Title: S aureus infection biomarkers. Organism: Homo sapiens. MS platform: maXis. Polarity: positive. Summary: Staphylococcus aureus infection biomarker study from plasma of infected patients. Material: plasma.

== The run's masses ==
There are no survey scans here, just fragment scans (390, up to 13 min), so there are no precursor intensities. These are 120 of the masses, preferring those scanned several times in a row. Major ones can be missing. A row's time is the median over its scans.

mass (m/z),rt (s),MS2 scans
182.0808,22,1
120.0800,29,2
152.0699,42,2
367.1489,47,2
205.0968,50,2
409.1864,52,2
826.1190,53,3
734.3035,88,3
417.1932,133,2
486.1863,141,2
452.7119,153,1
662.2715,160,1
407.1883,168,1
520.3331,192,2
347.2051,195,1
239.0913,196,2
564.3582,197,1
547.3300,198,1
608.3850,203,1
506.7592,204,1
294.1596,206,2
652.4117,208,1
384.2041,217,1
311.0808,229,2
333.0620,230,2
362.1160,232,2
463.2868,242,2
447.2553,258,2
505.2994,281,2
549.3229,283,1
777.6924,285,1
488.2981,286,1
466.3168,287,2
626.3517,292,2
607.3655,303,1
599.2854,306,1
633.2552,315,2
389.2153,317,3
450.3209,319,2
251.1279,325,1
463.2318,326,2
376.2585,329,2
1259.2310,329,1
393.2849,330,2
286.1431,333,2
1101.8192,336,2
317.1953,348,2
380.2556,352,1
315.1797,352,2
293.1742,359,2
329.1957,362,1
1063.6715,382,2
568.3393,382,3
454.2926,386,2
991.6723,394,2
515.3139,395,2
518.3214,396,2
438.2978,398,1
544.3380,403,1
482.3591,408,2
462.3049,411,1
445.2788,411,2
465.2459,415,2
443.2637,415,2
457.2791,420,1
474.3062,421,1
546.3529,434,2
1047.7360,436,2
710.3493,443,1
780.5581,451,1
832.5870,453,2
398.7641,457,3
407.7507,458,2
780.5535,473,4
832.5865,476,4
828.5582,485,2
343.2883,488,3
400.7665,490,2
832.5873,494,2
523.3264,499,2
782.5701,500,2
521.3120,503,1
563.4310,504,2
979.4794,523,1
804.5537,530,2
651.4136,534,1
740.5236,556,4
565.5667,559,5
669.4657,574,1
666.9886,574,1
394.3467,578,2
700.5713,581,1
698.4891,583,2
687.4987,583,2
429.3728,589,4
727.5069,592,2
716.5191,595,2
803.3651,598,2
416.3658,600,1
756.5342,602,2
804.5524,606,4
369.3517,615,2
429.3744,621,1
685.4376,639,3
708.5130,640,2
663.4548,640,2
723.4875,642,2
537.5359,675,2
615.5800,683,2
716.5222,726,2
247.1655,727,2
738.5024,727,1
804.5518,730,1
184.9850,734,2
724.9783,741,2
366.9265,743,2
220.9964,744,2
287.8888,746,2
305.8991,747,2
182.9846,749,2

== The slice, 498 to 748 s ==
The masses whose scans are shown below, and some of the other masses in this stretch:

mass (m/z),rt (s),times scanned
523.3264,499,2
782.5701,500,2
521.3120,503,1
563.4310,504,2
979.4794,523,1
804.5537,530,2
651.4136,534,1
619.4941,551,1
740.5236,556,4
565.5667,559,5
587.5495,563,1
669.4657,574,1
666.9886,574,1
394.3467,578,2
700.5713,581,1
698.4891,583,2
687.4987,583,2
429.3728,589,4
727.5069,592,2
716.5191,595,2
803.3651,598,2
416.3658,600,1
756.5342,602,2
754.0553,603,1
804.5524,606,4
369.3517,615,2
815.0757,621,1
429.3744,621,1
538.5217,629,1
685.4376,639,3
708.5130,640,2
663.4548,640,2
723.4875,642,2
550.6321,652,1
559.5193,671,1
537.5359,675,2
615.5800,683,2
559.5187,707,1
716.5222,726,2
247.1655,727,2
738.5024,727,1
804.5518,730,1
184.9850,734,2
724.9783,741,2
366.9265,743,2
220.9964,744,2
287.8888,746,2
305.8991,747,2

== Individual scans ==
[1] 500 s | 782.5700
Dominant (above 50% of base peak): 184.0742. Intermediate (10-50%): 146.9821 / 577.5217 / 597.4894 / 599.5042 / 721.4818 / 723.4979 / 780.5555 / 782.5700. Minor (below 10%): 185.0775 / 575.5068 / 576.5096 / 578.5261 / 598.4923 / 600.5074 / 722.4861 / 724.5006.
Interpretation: Best ion formula, uncertain: C42H82NNaO8P+. Confidence 0.86. Likely class: Glycerophospholipids.
Peak formulas, by exact mass: 146.9821: C2H5NaO4P+ | 577.5217: C40H67NO+• | 599.5042: C39H67O4+ | 782.5700: C42H82NNaO8P+ precursor

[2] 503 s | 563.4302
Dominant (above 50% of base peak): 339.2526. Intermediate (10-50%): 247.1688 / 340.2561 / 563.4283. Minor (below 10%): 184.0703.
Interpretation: Best ion formula, uncertain: C32H60NaO6+. Confidence 0.59.
Peak formulas, by exact mass: 247.1688: C16H23O2+ | 339.2526: C20H35O4+ | 563.4283: C32H60NaO6+ precursor

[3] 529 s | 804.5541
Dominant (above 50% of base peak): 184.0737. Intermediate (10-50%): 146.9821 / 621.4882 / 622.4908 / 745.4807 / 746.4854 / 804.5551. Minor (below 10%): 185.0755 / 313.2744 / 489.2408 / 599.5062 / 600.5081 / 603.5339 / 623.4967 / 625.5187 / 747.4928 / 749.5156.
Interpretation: The ion is C44H80NNaO8P+. Confidence 0.98. Likely class: Glycerophospholipids.
Peak formulas, by exact mass: 146.9821: C2H5NaO4P+ | 621.4882: C41H65O4+ | 625.5187: C41H69O4+ | 747.4928: C41H73NaO8P+

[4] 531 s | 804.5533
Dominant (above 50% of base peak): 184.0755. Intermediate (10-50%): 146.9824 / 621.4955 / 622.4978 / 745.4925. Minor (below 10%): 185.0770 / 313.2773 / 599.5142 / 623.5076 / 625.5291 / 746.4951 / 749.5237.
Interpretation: Likely the lipid PC 38:7 (C46H78NO8P, [M+H]+). This scan alone may not settle the call. Confidence 0.88.
Peak formulas, by exact mass: 184.0755: C12H10NO+ | 621.4955: C38H70O4P+

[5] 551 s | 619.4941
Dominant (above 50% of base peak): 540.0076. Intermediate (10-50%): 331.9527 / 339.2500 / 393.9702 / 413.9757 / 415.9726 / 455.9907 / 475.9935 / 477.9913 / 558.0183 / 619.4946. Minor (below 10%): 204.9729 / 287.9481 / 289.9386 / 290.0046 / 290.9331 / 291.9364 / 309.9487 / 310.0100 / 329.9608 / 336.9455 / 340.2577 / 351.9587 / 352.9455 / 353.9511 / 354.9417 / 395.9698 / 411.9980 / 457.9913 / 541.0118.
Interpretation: Best ion formula, uncertain: C36H68NaO6+. Another ion of the same compound would help confirm this. Some main peaks are unassigned, so the spectrum may be mixed.

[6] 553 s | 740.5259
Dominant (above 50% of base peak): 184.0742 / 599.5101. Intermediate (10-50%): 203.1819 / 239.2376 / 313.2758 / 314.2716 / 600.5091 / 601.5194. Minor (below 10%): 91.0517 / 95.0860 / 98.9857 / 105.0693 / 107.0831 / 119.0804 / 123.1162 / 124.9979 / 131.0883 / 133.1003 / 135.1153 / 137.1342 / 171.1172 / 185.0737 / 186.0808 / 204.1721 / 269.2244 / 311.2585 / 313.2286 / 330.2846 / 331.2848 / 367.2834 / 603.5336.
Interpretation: The ion is C41H75NO8P+. Confidence 1.00. Likely class: Glycerophospholipids.
Peak formulas, by exact mass: 95.0860: C7H11+ | 105.0693: C8H9+ | 133.1003: C10H13+ | 135.1153: C10H15+ | 269.2244: C20H29+ | 313.2758: C22H35N+• | 367.2834: C22H39O4+ | 600.5091: C35H71NO4P+ | 601.5194: C39H69O4+ | 603.5336: C39H71O4+

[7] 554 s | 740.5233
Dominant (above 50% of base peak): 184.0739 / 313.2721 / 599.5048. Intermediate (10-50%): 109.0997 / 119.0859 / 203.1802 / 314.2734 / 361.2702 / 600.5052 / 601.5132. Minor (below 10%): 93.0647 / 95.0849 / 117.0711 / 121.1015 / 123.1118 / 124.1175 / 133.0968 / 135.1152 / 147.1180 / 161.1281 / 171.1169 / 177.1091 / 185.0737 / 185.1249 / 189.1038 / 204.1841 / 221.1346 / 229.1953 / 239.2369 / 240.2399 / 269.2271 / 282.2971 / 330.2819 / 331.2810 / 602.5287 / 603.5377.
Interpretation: The ion is C41H75NO8P+. Confidence 1.00. Likely class: Glycerophospholipids.
Peak formulas, by exact mass: 95.0849: C7H11+ | 109.0997: C8H13+ | 119.0859: C9H11+ | 121.1015: C9H13+ | 135.1152: C10H15+ | 171.1169: C13H15+ | 239.2369: C16H31O+ | 313.2721: C19H37O3+ | 331.2810: C19H39O4+ | 361.2702: C23H37O3+ | 601.5132: C39H69O4+

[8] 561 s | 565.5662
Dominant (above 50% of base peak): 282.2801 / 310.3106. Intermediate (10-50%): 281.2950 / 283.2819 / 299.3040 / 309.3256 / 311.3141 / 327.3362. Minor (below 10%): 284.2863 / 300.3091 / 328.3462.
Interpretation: The ion is C36H73N2O2+. Confidence 1.00. Likely class: Fatty Acyls.
Peak formulas, by exact mass: 281.2950: C18H37N2+ | 299.3040: C18H39N2O+ | 309.3256: C20H41N2+ | 310.3106: C20H40NO+ | 327.3362: C20H43N2O+

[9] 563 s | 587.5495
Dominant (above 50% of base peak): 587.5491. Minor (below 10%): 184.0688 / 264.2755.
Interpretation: The ion is C36H72N2NaO2+. Another ion of the same compound would help confirm this.

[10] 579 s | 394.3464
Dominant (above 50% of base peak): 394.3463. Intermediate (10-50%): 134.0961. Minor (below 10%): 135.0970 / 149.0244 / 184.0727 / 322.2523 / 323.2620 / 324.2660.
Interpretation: Likely DODPA, CC(C)(C)CC(C)(C)c1ccc(Nc2ccc(C(C)(C)CC(C)(C)C)cc2)cc1 (C28H43N, [M+H]+). Confidence 0.70. Likely class: Benzene and substituted derivatives.
Chance of each structure for C28H43N [M+H]+: 0.70 DODPA, CC(C)(C)CC(C)(C)c1ccc(Nc2ccc(C(C)(C)CC(C)(C)C)cc2)cc1 | 0.12 CCCCCC(C)(C)c1ccc(Nc2ccc(C(C)(C)CCCCC)cc2)cc1 | 0.04 CCC(C)(C)C(C)(C)c1ccc(Nc2ccc(C(C)(C)C(C)(C)CC)cc2)cc1 | 0.14 something else
Peak formulas, by exact mass: 134.0961: C9H12N+ | 322.2523: C23H32N+ from *C(C)(C)c1ccc(Nc2ccc(C(C)(C)CC(C)(C)C)cc2)cc1 | 394.3463: C28H44N+ precursor

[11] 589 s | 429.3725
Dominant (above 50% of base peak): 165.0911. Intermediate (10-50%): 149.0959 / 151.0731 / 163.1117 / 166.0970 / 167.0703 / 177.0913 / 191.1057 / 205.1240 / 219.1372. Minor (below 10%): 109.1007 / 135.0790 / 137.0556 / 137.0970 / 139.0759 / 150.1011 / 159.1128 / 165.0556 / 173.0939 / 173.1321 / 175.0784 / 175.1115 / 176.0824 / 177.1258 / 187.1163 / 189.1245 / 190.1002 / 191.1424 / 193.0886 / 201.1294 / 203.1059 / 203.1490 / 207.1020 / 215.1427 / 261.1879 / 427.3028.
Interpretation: Best ion formula, uncertain: C29H49O2+. Confidence 0.58.
Peak formulas, by exact mass: 109.1007: C8H13+ | 135.0790: C9H11O+ | 149.0959: C10H13O+ | 163.1117: C11H15O+ | 165.0911: C10H13O2+ | 173.1321: C13H17+ | 175.1115: C12H15O+ | 177.0913: C11H13O2+ | 191.1057: C12H15O2+ | 203.1059: C13H15O2+ | 215.1427: C15H19O+ | 219.1372: C14H19O2+

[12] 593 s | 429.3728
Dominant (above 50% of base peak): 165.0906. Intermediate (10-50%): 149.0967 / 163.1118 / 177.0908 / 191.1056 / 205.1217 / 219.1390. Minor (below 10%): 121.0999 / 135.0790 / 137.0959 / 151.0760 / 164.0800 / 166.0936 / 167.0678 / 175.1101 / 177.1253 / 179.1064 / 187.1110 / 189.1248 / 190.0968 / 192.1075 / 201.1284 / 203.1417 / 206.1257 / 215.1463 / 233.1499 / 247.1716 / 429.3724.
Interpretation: The ion is C29H49O2+. Confidence 0.99. Likely class: Prenol lipids.
Chance of each structure: 0.12 Cc1c(C)c2c(c(C)c1O)C=CC(C)(CCCC(C)CCCC(C)CCCC(C)C)O2 as [M+H]+ | 0.09 Tocopherylquinone, CC1=C(C)C(=O)C(CCC(C)(O)CCCC(C)CCCC(C)CCCC(C)C)=C(C)C1=O as [M+H-H2O]+ | 0.04 Cc1c(C)c2c(c(C)c1O)CCC(C)(CCCC(C)CCCC(C)CCCC(C)(C)O)O2 as [M+H-H2O]+ | 0.03 13-hydroxy-alpha-tocopherol, Cc1c(C)c2c(c(C)c1O)CCC(C)(CCCC(C)CCCC(C)CCCC(C)CO)O2 as [M+H-H2O]+ | 0.72 something else
Peak formulas, by exact mass: 135.0790: C9H11O+ | 137.0959: C9H13O+ | 163.1118: C11H15O+ | 165.0906: C10H13O2+ | 175.1101: C12H15O+ | 177.0908: C11H13O2+ | 187.1110: C13H15O+ | 191.1056: C12H15O2+ | 205.1217: C13H17O2+ | 429.3724: C29H49O2+ precursor

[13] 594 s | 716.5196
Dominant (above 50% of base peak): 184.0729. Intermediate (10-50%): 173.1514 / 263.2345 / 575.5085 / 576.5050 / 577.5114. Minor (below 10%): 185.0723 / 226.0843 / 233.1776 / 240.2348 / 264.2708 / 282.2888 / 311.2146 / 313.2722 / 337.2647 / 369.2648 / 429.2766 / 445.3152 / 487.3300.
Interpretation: The ion is C39H75NO8P+. Confidence 1.00. Likely class: Glycerophospholipids.
Peak formulas, by exact mass: 184.0729: C5H15NO4P+ | 263.2345: C18H31O+ | 313.2722: C19H37O3+ | 429.2766: C23H42O5P+ | 576.5050: C37H68O4+•

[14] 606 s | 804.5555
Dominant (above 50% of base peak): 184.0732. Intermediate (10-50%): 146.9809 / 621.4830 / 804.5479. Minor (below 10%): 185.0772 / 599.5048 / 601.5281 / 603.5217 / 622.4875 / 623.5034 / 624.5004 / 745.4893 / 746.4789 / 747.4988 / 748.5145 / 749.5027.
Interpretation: Lipid PC 38:7 (C46H78NO8P, [M+H]+); chains and positions are not fixed. Confidence 0.90.
Peak formulas, by exact mass: 184.0732: C5H15NO4P+ | 804.5479: C46H79NO8P+ precursor

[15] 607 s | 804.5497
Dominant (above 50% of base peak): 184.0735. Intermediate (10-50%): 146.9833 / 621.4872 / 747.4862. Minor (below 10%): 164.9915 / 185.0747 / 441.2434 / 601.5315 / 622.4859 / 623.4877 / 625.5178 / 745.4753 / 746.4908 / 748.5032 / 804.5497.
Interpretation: Lipid PC 38:7 (C46H78NO8P, [M+H]+); chains and positions are not fixed. Confidence 0.92.
Peak formulas, by exact mass: 146.9833: C4H4O4P+ | 184.0735: C5H15NO4P+ | 621.4872: C41H65O4+ | 745.4753: C43H70O8P+ | 804.5497: C46H79NO8P+ precursor

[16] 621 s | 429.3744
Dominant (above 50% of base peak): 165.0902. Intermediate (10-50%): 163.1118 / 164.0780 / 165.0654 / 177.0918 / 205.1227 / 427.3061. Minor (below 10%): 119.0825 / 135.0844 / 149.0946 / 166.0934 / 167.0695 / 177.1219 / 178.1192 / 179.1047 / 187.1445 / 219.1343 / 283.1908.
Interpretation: Likely formula C29H48O2 ([M+H]+, ion C29H49O2+). This scan alone may not settle the call. Confidence 0.76.
Chance of each structure for C29H48O2 [M+H]+: 0.15 Cc1c(C)c2c(c(C)c1O)CCC(C)(C=CCC(C)CCCC(C)CCCC(C)C)O2 | 0.04 Cc1c(C)c2c(c(C)c1O)CCC(C)(CCCC(C)CCCC(C)CCC1CC1C)O2 | 0.04 C=C(C)C(CCC(C)CCCC(C)C)CCC1(C)CCc2c(C)c(O)c(C)c(C)c2O1 | 0.03 CCCCCCCCCCCCCC=CCC1(C)CCc2c(C)c(O)c(C)c(C)c2O1 | 0.74 something else
Peak formulas, by exact mass: 149.0946: C10H13O+ | 163.1118: C11H15O+ | 165.0902: C10H13O2+ | 179.1047: C11H15O2+ | 205.1227: C13H17O2+

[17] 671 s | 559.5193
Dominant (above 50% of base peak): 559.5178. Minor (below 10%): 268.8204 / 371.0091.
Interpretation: Best ion formula, uncertain: C34H68N2NaO2+. Another ion of the same compound would help confirm this.

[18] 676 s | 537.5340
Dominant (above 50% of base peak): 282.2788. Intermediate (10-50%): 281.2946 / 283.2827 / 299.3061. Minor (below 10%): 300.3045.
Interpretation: [M+H]+ of C34H68N2O2; a weak lead is N-[2-(hexadecanoylamino)ethyl]hexadecanamide, CCCCCCCCCCCCCCCC(=O)NCCNC(=O)CCCCCCCCCCCCCCC or something close to it. Confidence 0.68. Likely class: Fatty Acyls.
Peak formulas, by exact mass: 281.2946: C18H37N2+ | 282.2788: C18H36NO+ | 299.3061: C18H39N2O+

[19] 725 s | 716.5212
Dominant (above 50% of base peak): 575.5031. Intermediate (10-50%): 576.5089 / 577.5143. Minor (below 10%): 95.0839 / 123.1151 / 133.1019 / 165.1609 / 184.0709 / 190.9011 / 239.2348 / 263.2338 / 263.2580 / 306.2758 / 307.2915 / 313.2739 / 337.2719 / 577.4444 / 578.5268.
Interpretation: The ion is C39H75NO8P+. Confidence 1.00. Likely class: Glycerophospholipids.
Peak formulas, by exact mass: 239.2348: C16H31O+ | 306.2758: C20H36NO+ | 313.2739: C19H37O3+ | 575.5031: C37H67O4+ | 577.5143: C37H69O4+

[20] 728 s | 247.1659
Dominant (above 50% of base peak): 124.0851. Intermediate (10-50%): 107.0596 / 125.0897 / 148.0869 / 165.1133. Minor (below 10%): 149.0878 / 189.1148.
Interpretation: Best ion formula, uncertain: C12H19N6+. The call may need more than this one scan. Some main peaks are unassigned, so the spectrum may be mixed.

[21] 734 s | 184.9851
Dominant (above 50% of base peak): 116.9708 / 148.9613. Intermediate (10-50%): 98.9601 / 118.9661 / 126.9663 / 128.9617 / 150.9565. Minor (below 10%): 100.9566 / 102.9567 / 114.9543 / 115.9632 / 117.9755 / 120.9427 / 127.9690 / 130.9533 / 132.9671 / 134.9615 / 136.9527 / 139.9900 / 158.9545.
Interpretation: Reads as inorganic or metal-containing ion. Confidence 0.80.

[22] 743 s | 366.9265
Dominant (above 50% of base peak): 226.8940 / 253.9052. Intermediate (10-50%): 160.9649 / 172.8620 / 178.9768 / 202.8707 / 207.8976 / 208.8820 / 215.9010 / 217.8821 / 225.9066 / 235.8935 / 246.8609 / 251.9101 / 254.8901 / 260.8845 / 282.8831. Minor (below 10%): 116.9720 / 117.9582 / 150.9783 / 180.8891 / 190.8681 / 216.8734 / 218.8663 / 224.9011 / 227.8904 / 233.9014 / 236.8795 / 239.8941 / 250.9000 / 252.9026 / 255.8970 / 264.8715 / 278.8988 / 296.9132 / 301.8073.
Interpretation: Reads as inorganic or metal-containing ion. Confidence 0.80.

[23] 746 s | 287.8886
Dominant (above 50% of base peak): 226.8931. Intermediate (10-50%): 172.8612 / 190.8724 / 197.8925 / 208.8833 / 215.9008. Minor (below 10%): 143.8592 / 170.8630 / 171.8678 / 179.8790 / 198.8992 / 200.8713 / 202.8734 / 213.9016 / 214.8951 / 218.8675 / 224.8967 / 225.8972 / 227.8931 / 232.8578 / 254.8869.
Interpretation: Reads as inorganic or metal-containing ion. Confidence 0.80.

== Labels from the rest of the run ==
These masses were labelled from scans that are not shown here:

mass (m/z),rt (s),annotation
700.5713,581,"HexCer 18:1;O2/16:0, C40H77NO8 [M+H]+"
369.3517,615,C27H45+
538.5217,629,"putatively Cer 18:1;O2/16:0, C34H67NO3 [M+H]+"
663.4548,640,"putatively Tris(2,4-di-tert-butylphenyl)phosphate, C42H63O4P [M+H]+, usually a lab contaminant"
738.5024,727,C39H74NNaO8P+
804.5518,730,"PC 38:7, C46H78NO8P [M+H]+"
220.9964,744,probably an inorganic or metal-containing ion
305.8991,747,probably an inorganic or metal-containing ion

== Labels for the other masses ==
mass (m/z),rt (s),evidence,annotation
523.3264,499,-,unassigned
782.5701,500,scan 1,tentatively C42H82NNaO8P+
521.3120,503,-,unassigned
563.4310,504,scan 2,tentatively C32H60NaO6+
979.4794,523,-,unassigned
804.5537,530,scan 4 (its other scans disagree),"likely PC 38:7, C46H78NO8P [M+H]+"
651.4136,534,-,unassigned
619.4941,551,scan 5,tentatively C36H68NaO6+ (the spectrum may be mixed)
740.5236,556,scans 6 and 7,C41H75NO8P+
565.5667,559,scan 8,C36H73N2O2+
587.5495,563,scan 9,probably C36H72N2NaO2+
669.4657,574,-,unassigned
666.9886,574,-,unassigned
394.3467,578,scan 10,"likely DODPA, C28H43N [M+H]+, usually a lab contaminant"
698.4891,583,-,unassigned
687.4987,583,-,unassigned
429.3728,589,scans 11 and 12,tentatively C29H49O2+
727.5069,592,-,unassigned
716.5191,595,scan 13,C39H75NO8P+
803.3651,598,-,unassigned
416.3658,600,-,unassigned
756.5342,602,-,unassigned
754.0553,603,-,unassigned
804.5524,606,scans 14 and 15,"PC 38:7, C46H78NO8P [M+H]+"
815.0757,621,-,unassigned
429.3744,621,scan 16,probably C29H48O2 [M+H]+
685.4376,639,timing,"probably [M+Na]+ of the molecule that gives 663.4548 (putatively Tris(2,4-di-tert-butylphenyl)phosphate), usually a lab contaminant"
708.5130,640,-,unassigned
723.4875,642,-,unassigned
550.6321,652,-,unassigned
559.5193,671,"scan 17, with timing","probably [M+Na]+ of the molecule that gives 537.5359 (tentatively N-[2-(hexadecanoylamino)ethyl]hexadecanamide or an isomer), usually a lab contaminant"
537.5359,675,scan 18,"tentatively N-[2-(hexadecanoylamino)ethyl]hexadecanamide or an isomer, C34H68N2O2 [M+H]+, usually a lab contaminant"
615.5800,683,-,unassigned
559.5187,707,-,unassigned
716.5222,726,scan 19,C39H75NO8P+
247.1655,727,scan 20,tentatively C12H19N6+ (the spectrum may be mixed)
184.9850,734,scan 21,probably an inorganic or metal-containing ion
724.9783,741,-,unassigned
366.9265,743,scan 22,probably an inorganic or metal-containing ion
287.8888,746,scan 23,probably an inorganic or metal-containing ion

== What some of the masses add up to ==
- At 640 s, 2 masses probably come from one molecule, putatively Tris(2,4-di-tert-butylphenyl)phosphate (C42H63O4P), usually a lab contaminant: 663.4548 [M+H]+ and 685.4376 [M+Na]+.
- At 675 s, 2 masses probably come from one molecule, tentatively N-[2-(hexadecanoylamino)ethyl]hexadecanamide or an isomer (C34H68N2O2), usually a lab contaminant: 537.5359 [M+H]+ and 559.5193 [M+Na]+.